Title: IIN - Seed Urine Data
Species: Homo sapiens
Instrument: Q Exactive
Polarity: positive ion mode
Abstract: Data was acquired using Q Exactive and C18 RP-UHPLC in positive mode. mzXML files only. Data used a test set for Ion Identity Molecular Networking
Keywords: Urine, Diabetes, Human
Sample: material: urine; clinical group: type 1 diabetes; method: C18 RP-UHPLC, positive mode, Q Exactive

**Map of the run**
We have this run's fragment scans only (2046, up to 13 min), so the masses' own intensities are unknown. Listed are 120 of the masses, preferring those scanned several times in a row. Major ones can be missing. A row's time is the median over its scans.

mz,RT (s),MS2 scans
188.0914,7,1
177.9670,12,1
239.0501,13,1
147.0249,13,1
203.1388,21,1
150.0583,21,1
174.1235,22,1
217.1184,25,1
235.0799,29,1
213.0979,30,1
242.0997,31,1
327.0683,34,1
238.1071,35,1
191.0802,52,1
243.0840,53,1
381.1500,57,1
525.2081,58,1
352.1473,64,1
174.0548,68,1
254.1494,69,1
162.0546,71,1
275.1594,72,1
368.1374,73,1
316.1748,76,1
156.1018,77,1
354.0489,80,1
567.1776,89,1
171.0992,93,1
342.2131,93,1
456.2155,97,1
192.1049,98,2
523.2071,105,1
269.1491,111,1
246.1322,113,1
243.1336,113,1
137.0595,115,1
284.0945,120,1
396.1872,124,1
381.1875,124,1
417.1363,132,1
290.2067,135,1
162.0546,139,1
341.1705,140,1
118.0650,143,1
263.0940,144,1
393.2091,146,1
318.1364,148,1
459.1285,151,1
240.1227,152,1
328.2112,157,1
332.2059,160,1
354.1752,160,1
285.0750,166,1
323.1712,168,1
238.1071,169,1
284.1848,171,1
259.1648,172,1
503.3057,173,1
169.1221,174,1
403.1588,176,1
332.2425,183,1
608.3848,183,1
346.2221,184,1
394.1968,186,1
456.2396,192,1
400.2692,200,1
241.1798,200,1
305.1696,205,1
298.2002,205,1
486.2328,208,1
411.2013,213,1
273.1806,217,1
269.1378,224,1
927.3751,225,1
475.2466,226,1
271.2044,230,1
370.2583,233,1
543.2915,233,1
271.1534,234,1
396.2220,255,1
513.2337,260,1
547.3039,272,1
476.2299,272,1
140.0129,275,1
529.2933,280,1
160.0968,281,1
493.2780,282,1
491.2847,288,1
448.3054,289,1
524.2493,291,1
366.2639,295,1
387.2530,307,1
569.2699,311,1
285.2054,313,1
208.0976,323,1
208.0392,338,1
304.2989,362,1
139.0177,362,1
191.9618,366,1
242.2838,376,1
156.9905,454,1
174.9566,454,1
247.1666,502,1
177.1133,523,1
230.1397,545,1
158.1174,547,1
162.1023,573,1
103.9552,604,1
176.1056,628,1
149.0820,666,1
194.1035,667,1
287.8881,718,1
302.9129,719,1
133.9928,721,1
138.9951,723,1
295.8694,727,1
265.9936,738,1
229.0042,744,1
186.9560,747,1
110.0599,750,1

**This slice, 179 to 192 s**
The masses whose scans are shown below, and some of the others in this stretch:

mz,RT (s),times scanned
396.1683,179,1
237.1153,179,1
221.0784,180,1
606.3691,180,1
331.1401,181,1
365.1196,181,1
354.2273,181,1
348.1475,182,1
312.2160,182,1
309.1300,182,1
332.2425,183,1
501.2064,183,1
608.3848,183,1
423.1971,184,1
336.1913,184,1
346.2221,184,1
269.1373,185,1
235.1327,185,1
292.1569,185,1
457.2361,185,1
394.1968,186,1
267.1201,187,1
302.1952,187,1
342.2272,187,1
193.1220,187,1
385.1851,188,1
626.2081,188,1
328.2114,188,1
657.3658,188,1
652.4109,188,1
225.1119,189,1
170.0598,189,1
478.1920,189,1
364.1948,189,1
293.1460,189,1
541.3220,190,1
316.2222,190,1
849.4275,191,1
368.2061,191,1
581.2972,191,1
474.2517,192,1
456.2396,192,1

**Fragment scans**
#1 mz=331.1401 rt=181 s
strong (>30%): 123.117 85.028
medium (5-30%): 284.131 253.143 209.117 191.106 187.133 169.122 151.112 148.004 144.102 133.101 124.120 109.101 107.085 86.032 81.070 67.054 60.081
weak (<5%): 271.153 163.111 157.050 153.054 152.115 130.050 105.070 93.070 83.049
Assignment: Candidate ion formulas, none certain: C16H19N4O4+ 0.73. If right, neutral C16H18N4O4, [M+H]+. If C16H19N4O4+: fragments: 209.117 C12H17O3+, 191.106 C12H15O2+, 153.054 C8H9O3+, 151.112 C10H15O+, 144.102 C7H14NO2+, 133.101 C10H13+, 130.050 C5H8NO3+, 123.117 C9H15+, 109.101 C8H13+, 107.085 C8H11+, 85.028 C4H5O2+, 81.070 C6H9+, 67.054 C5H7+, 60.081 C3H10N+.

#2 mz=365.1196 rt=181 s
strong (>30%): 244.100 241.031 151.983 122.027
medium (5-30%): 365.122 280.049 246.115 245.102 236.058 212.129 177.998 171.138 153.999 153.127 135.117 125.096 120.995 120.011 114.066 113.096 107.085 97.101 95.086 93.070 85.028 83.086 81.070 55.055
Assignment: Likely formula C14H24N2O5S2 ([M+H]+, ion C14H25N2O5S2+). Confidence 0.79.
Peaks: 55.055 C4H7+; 81.070 C6H9+; 83.086 C6H11+; 85.028 C4H5O2+; 93.070 C7H9+; 95.086 C7H11+; 97.101 C7H13+; 107.085 C8H11+; 113.096 C7H13O+; 120.011 C3H6NO2S+; 120.995 C3H5O3S+; 122.027 C3H8NO2S+; 125.096 C8H13O+; 135.117 C10H15+; 151.983 C3H6NO2S2+; 153.127 C10H17O+; 153.999 C3H8NO2S2+; 171.138 C10H19O2+ (C4H6N2O3S2 lost); 177.998 C5H8NO2S2+ (C9H17NO3 lost); 212.129 C11H18NO3+ (C3H7NO2S2 lost); 236.058 C8H14NO5S+ (C6H11NS lost); 241.031 C6H13N2O4S2+ (C8H12O lost); 244.100 C11H18NO3S+ (C3H7NO2S lost); 246.115 C11H20NO3S+ (C3H5NO2S lost); 365.122 C14H25N2O5S2+ precursor

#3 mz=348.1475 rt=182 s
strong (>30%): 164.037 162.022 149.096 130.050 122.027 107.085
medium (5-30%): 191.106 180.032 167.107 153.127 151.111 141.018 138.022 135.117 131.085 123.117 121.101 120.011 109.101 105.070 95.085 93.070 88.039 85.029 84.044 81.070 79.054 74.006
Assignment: Candidate ion formulas, none certain: C15H26NO6S+ 0.80. If C15H26NO6S+: peaks explained: 191.106 C12H15O2+, 180.032 C5H10NO4S+, 167.107 C10H15O2+, 164.037 C5H10NO3S+, 162.022 C5H8NO3S+, 153.127 C10H17O+, 151.111 C10H15O+, 149.096 C10H13O+, 141.018 C6H5O4+, 138.022 C3H8NO3S+, 135.117 C10H15+, 131.085 C10H11+, 130.050 C5H8NO3+, 123.117 C9H15+, 122.027 C3H8NO2S+, 121.101 C9H13+, 120.011 C3H6NO2S+, 109.101 C8H13+, 107.085 C8H11+, 105.070 C8H9+, 95.085 C7H11+, 93.070 C7H9+, 88.039 C3H6NO2+, 85.029 C4H5O2+, 84.044 C4H6NO+, 81.070 C6H9+, 79.054 C6H7+, 74.006 C2H4NS+.

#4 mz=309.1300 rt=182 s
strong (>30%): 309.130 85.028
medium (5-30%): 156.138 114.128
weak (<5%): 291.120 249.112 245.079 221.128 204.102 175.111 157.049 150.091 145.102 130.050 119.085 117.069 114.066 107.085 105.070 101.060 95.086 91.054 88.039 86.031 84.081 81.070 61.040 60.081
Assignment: Likely formula C14H22O6 ([M+Na]+, ion C14H22NaO6+). This ion alone may not settle the call. Confidence 0.86.
Peaks: 81.070 C6H9+; 85.028 C4H5O2+; 91.054 C7H7+; 105.070 C8H9+; 119.085 C9H11+ (C5H11NaO6 lost); 157.049 C7H9O4+ (C7H13NaO2 lost); 175.111 C12H15O+; 249.112 C14H17O4+; 291.120 C14H20NaO5+ (H2O lost); 309.130 C14H22NaO6+ precursor

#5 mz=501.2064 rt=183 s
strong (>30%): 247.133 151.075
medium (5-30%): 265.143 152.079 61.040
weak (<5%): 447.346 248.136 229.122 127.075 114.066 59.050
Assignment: Candidate ion formulas, none certain: C22H33N2O11+ 0.20.

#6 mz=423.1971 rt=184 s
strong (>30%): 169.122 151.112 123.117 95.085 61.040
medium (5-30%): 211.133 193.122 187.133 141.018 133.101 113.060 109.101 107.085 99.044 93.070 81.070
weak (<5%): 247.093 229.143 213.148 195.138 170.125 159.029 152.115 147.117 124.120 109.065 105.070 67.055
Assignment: Candidate ion formulas, none certain: C17H31N2O10+ 0.79. If right, neutral C17H30N2O10, [M+H]+. If C17H31N2O10+: assigned ions: 211.133 C12H19O3+, 193.122 C12H17O2+, 187.133 C10H19O3+, 169.122 C10H17O2+, 159.029 C6H7O5+, 151.112 C10H15O+, 141.018 C6H5O4+, 133.101 C10H13+, 123.117 C9H15+, 113.060 C6H9O2+, 109.101 C8H13+, 107.085 C8H11+, 99.044 C5H7O2+, 95.085 C7H11+, 93.070 C7H9+, 81.070 C6H9+.

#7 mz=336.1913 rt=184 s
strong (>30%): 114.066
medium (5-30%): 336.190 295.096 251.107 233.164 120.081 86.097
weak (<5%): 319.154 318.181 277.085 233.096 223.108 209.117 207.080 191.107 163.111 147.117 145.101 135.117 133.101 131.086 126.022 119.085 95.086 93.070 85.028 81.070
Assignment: [M+H]+ of C17H25N3O4; a weak lead is Leu-Phe-Gly, CC(C)CC(N)C(=O)NC(Cc1ccccc1)C(=O)NCC(=O)O or something close to it. Confidence 0.51. Likely class: Polypeptides.
Peaks: 86.097 C5H12N+; 114.066 C4H8N3O+; 120.081 C8H10N+; 233.164 C14H21N2O+ (C3H5NO3 lost); 336.190 C17H26N3O4+ precursor
Candidates for C17H25N3O4 [M+H]+, with the chance of each: Leu-Phe-Gly, CC(C)CC(N)C(=O)NC(Cc1ccccc1)C(=O)NCC(=O)O 0.19; something else 0.81

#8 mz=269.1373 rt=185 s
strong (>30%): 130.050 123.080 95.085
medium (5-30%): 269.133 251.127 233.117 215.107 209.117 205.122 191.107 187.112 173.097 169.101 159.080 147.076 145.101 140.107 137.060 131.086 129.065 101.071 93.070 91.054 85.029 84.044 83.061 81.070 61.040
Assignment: Best ion formula, uncertain: C14H21O5+. This scan alone may not settle the call. Confidence 0.77.
Peaks: 81.070 C6H9+ (C8H12O5 lost); 85.029 C4H5O2+ (C10H16O3 lost); 91.054 C7H7+ (C7H14O5 lost); 93.070 C7H9+ (C7H12O5 lost); 95.085 C7H11+ (C7H10O5 lost); 123.080 C8H11O+ (C6H10O4 lost); 131.086 C10H11+ (C4H10O5 lost); 137.060 C8H9O2+ (C6H12O3 lost); 145.101 C11H13+ (C3H8O5 lost); 159.080 C11H11O+; 169.101 C13H13+; 173.097 C12H13O+; 187.112 C13H15O+; 191.107 C12H15O2+ (C2H6O3 lost); 205.122 C13H17O2+ (CH2O2 + H2O lost); 209.117 C12H17O3+ (C2H4O2 lost); 215.107 C14H15O2+ (3 H2O lost); 233.117 C14H17O3+ (2 H2O lost); 251.127 C14H19O4+ (H2O lost)

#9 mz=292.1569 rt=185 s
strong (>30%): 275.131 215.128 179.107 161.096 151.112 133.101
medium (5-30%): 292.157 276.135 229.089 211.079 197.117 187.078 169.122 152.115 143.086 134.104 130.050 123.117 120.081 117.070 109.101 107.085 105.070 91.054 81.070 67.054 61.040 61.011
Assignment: Likely formula C13H22O4S ([M+NH4]+, ion C13H26NO4S+). Confidence 0.80.
Peaks: 61.011 C2H5S+; 67.054 C5H7+; 81.070 C6H9+; 91.054 C7H7+; 105.070 C8H9+; 107.085 C8H11+; 109.101 C8H13+ (C5H13NO4S lost); 117.070 C9H9+; 123.117 C9H15+ (C4H11NO4S lost); 133.101 C10H13+; 143.086 C11H11+; 151.112 C10H15O+; 161.096 C11H13O+; 169.122 C10H17O2+ (C3H9NO2S lost); 179.107 C11H15O2+; 187.078 C9H15O2S+ (C4H11NO2 lost); 197.117 C11H17O3+; 211.079 C11H15O2S+; 215.128 C11H19O4+ (C2H7NS lost); 229.089 C11H17O3S+; 275.131 C13H23O4S+ (NH3 lost); 292.157 C13H26NO4S+ precursor

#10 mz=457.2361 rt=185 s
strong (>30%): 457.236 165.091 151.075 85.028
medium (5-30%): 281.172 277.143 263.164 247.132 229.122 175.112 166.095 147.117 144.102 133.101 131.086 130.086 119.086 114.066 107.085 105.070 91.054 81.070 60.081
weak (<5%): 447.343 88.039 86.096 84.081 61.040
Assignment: Candidate ion formulas, none certain: C22H37N2O6S+ 0.31. By mass alone: 147.117 C11H15+, 144.102 C7H14NO2+, 133.101 C10H13+, 131.086 C10H11+, 130.086 C6H12NO2+, 119.086 C9H11+, 114.066 C4H8N3O+, 107.085 C8H11+, 105.070 C8H9+, 91.054 C7H7+, 85.028 C4H5O2+, 81.070 C6H9+, 60.081 C3H10N+. Often a marker: 85.028 (the acylcarnitine marker); isomers are possible.

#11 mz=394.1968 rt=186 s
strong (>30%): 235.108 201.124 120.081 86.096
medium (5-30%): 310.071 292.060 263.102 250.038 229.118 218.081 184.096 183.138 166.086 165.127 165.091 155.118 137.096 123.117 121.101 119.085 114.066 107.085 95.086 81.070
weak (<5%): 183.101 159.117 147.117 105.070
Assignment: [M+H]+ of C19H27N3O6; a weak lead is Leu-Phe-Asp, CC(C)CC(N)C(=O)NC(Cc1ccccc1)C(=O)NC(CC(=O)O)C(=O)O or something close to it. Confidence 0.51.
Peaks: 81.070 C6H9+; 86.096 C5H12N+; 95.086 C7H11+; 107.085 C8H11+; 114.066 C4H8N3O+; 119.085 C9H11+; 120.081 C8H10N+; 121.101 C9H13+; 123.117 C9H15+; 137.096 C9H13O+; 147.117 C11H15+; 155.118 C8H15N2O+; 165.091 C10H13O2+; 165.127 C11H17O+; 166.086 C9H12NO2+; 183.101 C10H15O3+; 183.138 C11H19O2+; 184.096 C9H14NO3+; 201.124 C9H17N2O3+ (C10H11NO3 lost); 218.081 C12H12NO3+ (C7H16N2O3 lost); 229.118 C10H17N2O4+ (C9H11NO2 lost); 235.108 C12H15N2O3+ (C7H13NO3 lost); 263.102 C13H15N2O4+ (C6H13NO2 lost)

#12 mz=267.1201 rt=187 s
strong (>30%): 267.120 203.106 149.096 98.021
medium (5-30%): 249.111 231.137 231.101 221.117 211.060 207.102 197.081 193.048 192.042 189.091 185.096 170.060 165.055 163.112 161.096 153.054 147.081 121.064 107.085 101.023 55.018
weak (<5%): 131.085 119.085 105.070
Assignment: The ion is C12H20NaO5+. This ion alone may not settle the call.

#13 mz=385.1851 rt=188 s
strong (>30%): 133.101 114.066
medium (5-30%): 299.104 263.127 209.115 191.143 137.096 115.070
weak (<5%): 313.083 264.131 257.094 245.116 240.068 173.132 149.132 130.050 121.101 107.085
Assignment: Best ion formula, uncertain: C19H29O8+. This ion alone may not settle the call.

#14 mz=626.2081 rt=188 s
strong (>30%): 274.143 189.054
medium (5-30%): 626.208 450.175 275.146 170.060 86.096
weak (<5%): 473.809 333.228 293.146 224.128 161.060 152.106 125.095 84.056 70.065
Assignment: Likely formula C28H35NO15 ([M+H]+, ion C28H36NO15+). Confidence 0.94.
Peaks: 86.096 C5H12N+; 170.060 C11H8NO+; 189.054 C11H9O3+; 274.143 C16H20NO3+; 450.175 C22H28NO9+ (C6H8O6 lost); 626.208 C28H36NO15+ precursor

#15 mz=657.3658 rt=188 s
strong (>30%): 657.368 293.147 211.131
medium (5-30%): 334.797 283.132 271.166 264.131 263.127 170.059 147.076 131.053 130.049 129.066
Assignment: Best ion formula, uncertain: C28H58NaO15+. This ion alone may not settle the call.

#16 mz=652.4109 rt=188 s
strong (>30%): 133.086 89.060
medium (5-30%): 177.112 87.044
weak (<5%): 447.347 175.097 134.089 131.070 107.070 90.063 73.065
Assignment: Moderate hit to HO-PEG14-OH, OCCOCCOCCOCCOCCOCCOCCOCCOCCOCCOCCOCCOCCOCCO; C28H58O15 as [M+NH4]+. The formula is firmer than the structure.
Peaks: 73.065 C4H9O+; 87.044 C4H7O2+; 89.060 C4H9O2+; 131.070 C6H11O3+; 133.086 C6H13O3+; 175.097 C8H15O4+; 177.112 C8H17O4+

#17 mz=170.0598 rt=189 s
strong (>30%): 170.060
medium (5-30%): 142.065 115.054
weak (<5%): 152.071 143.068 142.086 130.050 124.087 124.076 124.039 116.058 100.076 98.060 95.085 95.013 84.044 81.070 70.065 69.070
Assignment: The ion is C11H8NO+. This scan alone may not settle the call. Confidence 0.98.
Peaks: 115.054 C9H7+ (C2HNO lost); 142.065 C10H8N+ (CO lost); 170.060 C11H8NO+ precursor

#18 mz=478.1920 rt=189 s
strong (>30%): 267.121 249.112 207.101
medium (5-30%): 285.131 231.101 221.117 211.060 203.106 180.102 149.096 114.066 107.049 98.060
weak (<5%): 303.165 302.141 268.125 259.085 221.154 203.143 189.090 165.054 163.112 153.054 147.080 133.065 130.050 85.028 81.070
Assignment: Likely formula C20H28O12 ([M+NH4]+, ion C20H32NO12+). Confidence 0.96.
Peaks: 107.049 C7H7O+; 133.065 C9H9O+; 149.096 C10H13O+; 165.054 C9H9O3+; 180.102 C10H14NO2+; 189.090 C12H13O2+; 203.106 C13H15O2+; 207.101 C12H15O3+; 211.060 C10H11O5+; 221.117 C13H17O3+; 221.154 C14H21O2+; 231.101 C14H15O3+; 249.112 C14H17O4+

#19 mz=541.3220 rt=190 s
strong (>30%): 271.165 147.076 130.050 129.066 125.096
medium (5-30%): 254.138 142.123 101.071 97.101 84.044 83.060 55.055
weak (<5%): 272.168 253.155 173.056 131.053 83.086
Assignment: Best ion formula, uncertain: C26H45N4O8+. Confidence 0.85. Likely class: Carboxylic acids and derivatives.
Peaks: 55.055 C4H7+; 83.060 C4H7N2+; 84.044 C4H6NO+; 97.101 C7H13+; 101.071 C4H9N2O+; 125.096 C8H13O+; 129.066 C5H9N2O2+; 130.050 C5H8NO3+; 142.123 C8H16NO+; 147.076 C5H11N2O3+; 254.138 C13H20NO4+; 271.165 C13H23N2O4+

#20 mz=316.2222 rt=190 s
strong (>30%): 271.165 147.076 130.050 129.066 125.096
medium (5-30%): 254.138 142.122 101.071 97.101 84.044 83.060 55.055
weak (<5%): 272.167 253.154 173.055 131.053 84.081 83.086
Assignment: Likely formula C15H26N2O4 ([M+NH4]+, ion C15H30N3O4+). Confidence 0.77. Likely class: Carboxylic acids and derivatives.
Peaks: 55.055 C4H7+; 83.060 C4H7N2+; 84.044 C4H6NO+; 97.101 C7H13+; 101.071 C4H9N2O+; 125.096 C8H13O+ (C7H17N3O3 lost); 129.066 C5H9N2O2+ (C10H21NO2 lost); 130.050 C5H8NO3+ (C10H22N2O lost); 142.122 C8H16NO+ (C7H14N2O3 lost); 147.076 C5H11N2O3+ (C10H19NO lost); 271.165 C13H23N2O4+ (C2H7N lost)

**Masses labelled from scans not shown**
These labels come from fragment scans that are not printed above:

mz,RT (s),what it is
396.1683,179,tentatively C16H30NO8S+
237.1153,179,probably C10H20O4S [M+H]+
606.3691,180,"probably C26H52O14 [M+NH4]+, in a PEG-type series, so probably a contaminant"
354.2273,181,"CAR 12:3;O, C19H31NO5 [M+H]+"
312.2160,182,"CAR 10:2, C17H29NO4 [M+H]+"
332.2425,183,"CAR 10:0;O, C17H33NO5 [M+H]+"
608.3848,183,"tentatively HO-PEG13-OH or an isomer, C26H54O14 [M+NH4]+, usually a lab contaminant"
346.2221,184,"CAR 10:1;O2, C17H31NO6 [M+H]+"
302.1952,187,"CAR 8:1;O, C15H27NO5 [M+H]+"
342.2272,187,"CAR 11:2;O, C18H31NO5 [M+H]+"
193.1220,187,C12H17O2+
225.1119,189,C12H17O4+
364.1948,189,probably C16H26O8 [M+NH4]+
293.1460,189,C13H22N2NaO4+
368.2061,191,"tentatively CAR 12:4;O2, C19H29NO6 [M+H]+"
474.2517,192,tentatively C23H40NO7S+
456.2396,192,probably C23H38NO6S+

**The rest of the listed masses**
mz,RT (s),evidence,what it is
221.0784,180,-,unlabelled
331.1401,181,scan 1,unlabelled
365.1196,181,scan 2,probably C14H24N2O5S2 [M+H]+
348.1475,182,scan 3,unlabelled
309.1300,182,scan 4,probably C14H22O6 [M+Na]+
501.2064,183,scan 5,unlabelled
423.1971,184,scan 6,unlabelled
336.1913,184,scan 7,"tentatively Leu-Phe-Gly or an isomer, C17H25N3O4 [M+H]+"
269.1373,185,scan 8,tentatively C14H21O5+
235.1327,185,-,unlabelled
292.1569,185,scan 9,probably C13H22O4S [M+NH4]+
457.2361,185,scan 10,unlabelled
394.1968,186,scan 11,"tentatively Leu-Phe-Asp or an isomer, C19H27N3O6 [M+H]+"
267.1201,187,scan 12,probably C12H20NaO5+
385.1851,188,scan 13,tentatively C19H29O8+
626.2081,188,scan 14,probably C28H35NO15 [M+H]+
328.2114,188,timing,probably [M+H-H2O]+ of the molecule that gives 346.2221 (CAR 10:1;O2)
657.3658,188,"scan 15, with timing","probably [M+Na]+ of the molecule that gives 652.4109 (tentatively HO-PEG14-OH or an isomer), usually a lab contaminant"
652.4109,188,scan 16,"tentatively HO-PEG14-OH or an isomer, C28H58O15 [M+NH4]+, usually a lab contaminant"
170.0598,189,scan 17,probably C11H8NO+
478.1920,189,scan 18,probably C20H28O12 [M+NH4]+
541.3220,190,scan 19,tentatively C26H45N4O8+
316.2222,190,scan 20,probably C15H26N2O4 [M+NH4]+
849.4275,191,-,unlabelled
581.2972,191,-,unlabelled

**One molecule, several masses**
- At 184 s, 2 masses probably come from one molecule, CAR 10:1;O2 (C17H31NO6): 346.2221 [M+H]+ and 328.2114 [M+H-H2O]+.
- At 188 s, 2 masses probably come from one molecule, tentatively HO-PEG14-OH or an isomer (C28H58O15), usually a lab contaminant: 652.4109 [M+NH4]+ and 657.3658 [M+Na]+.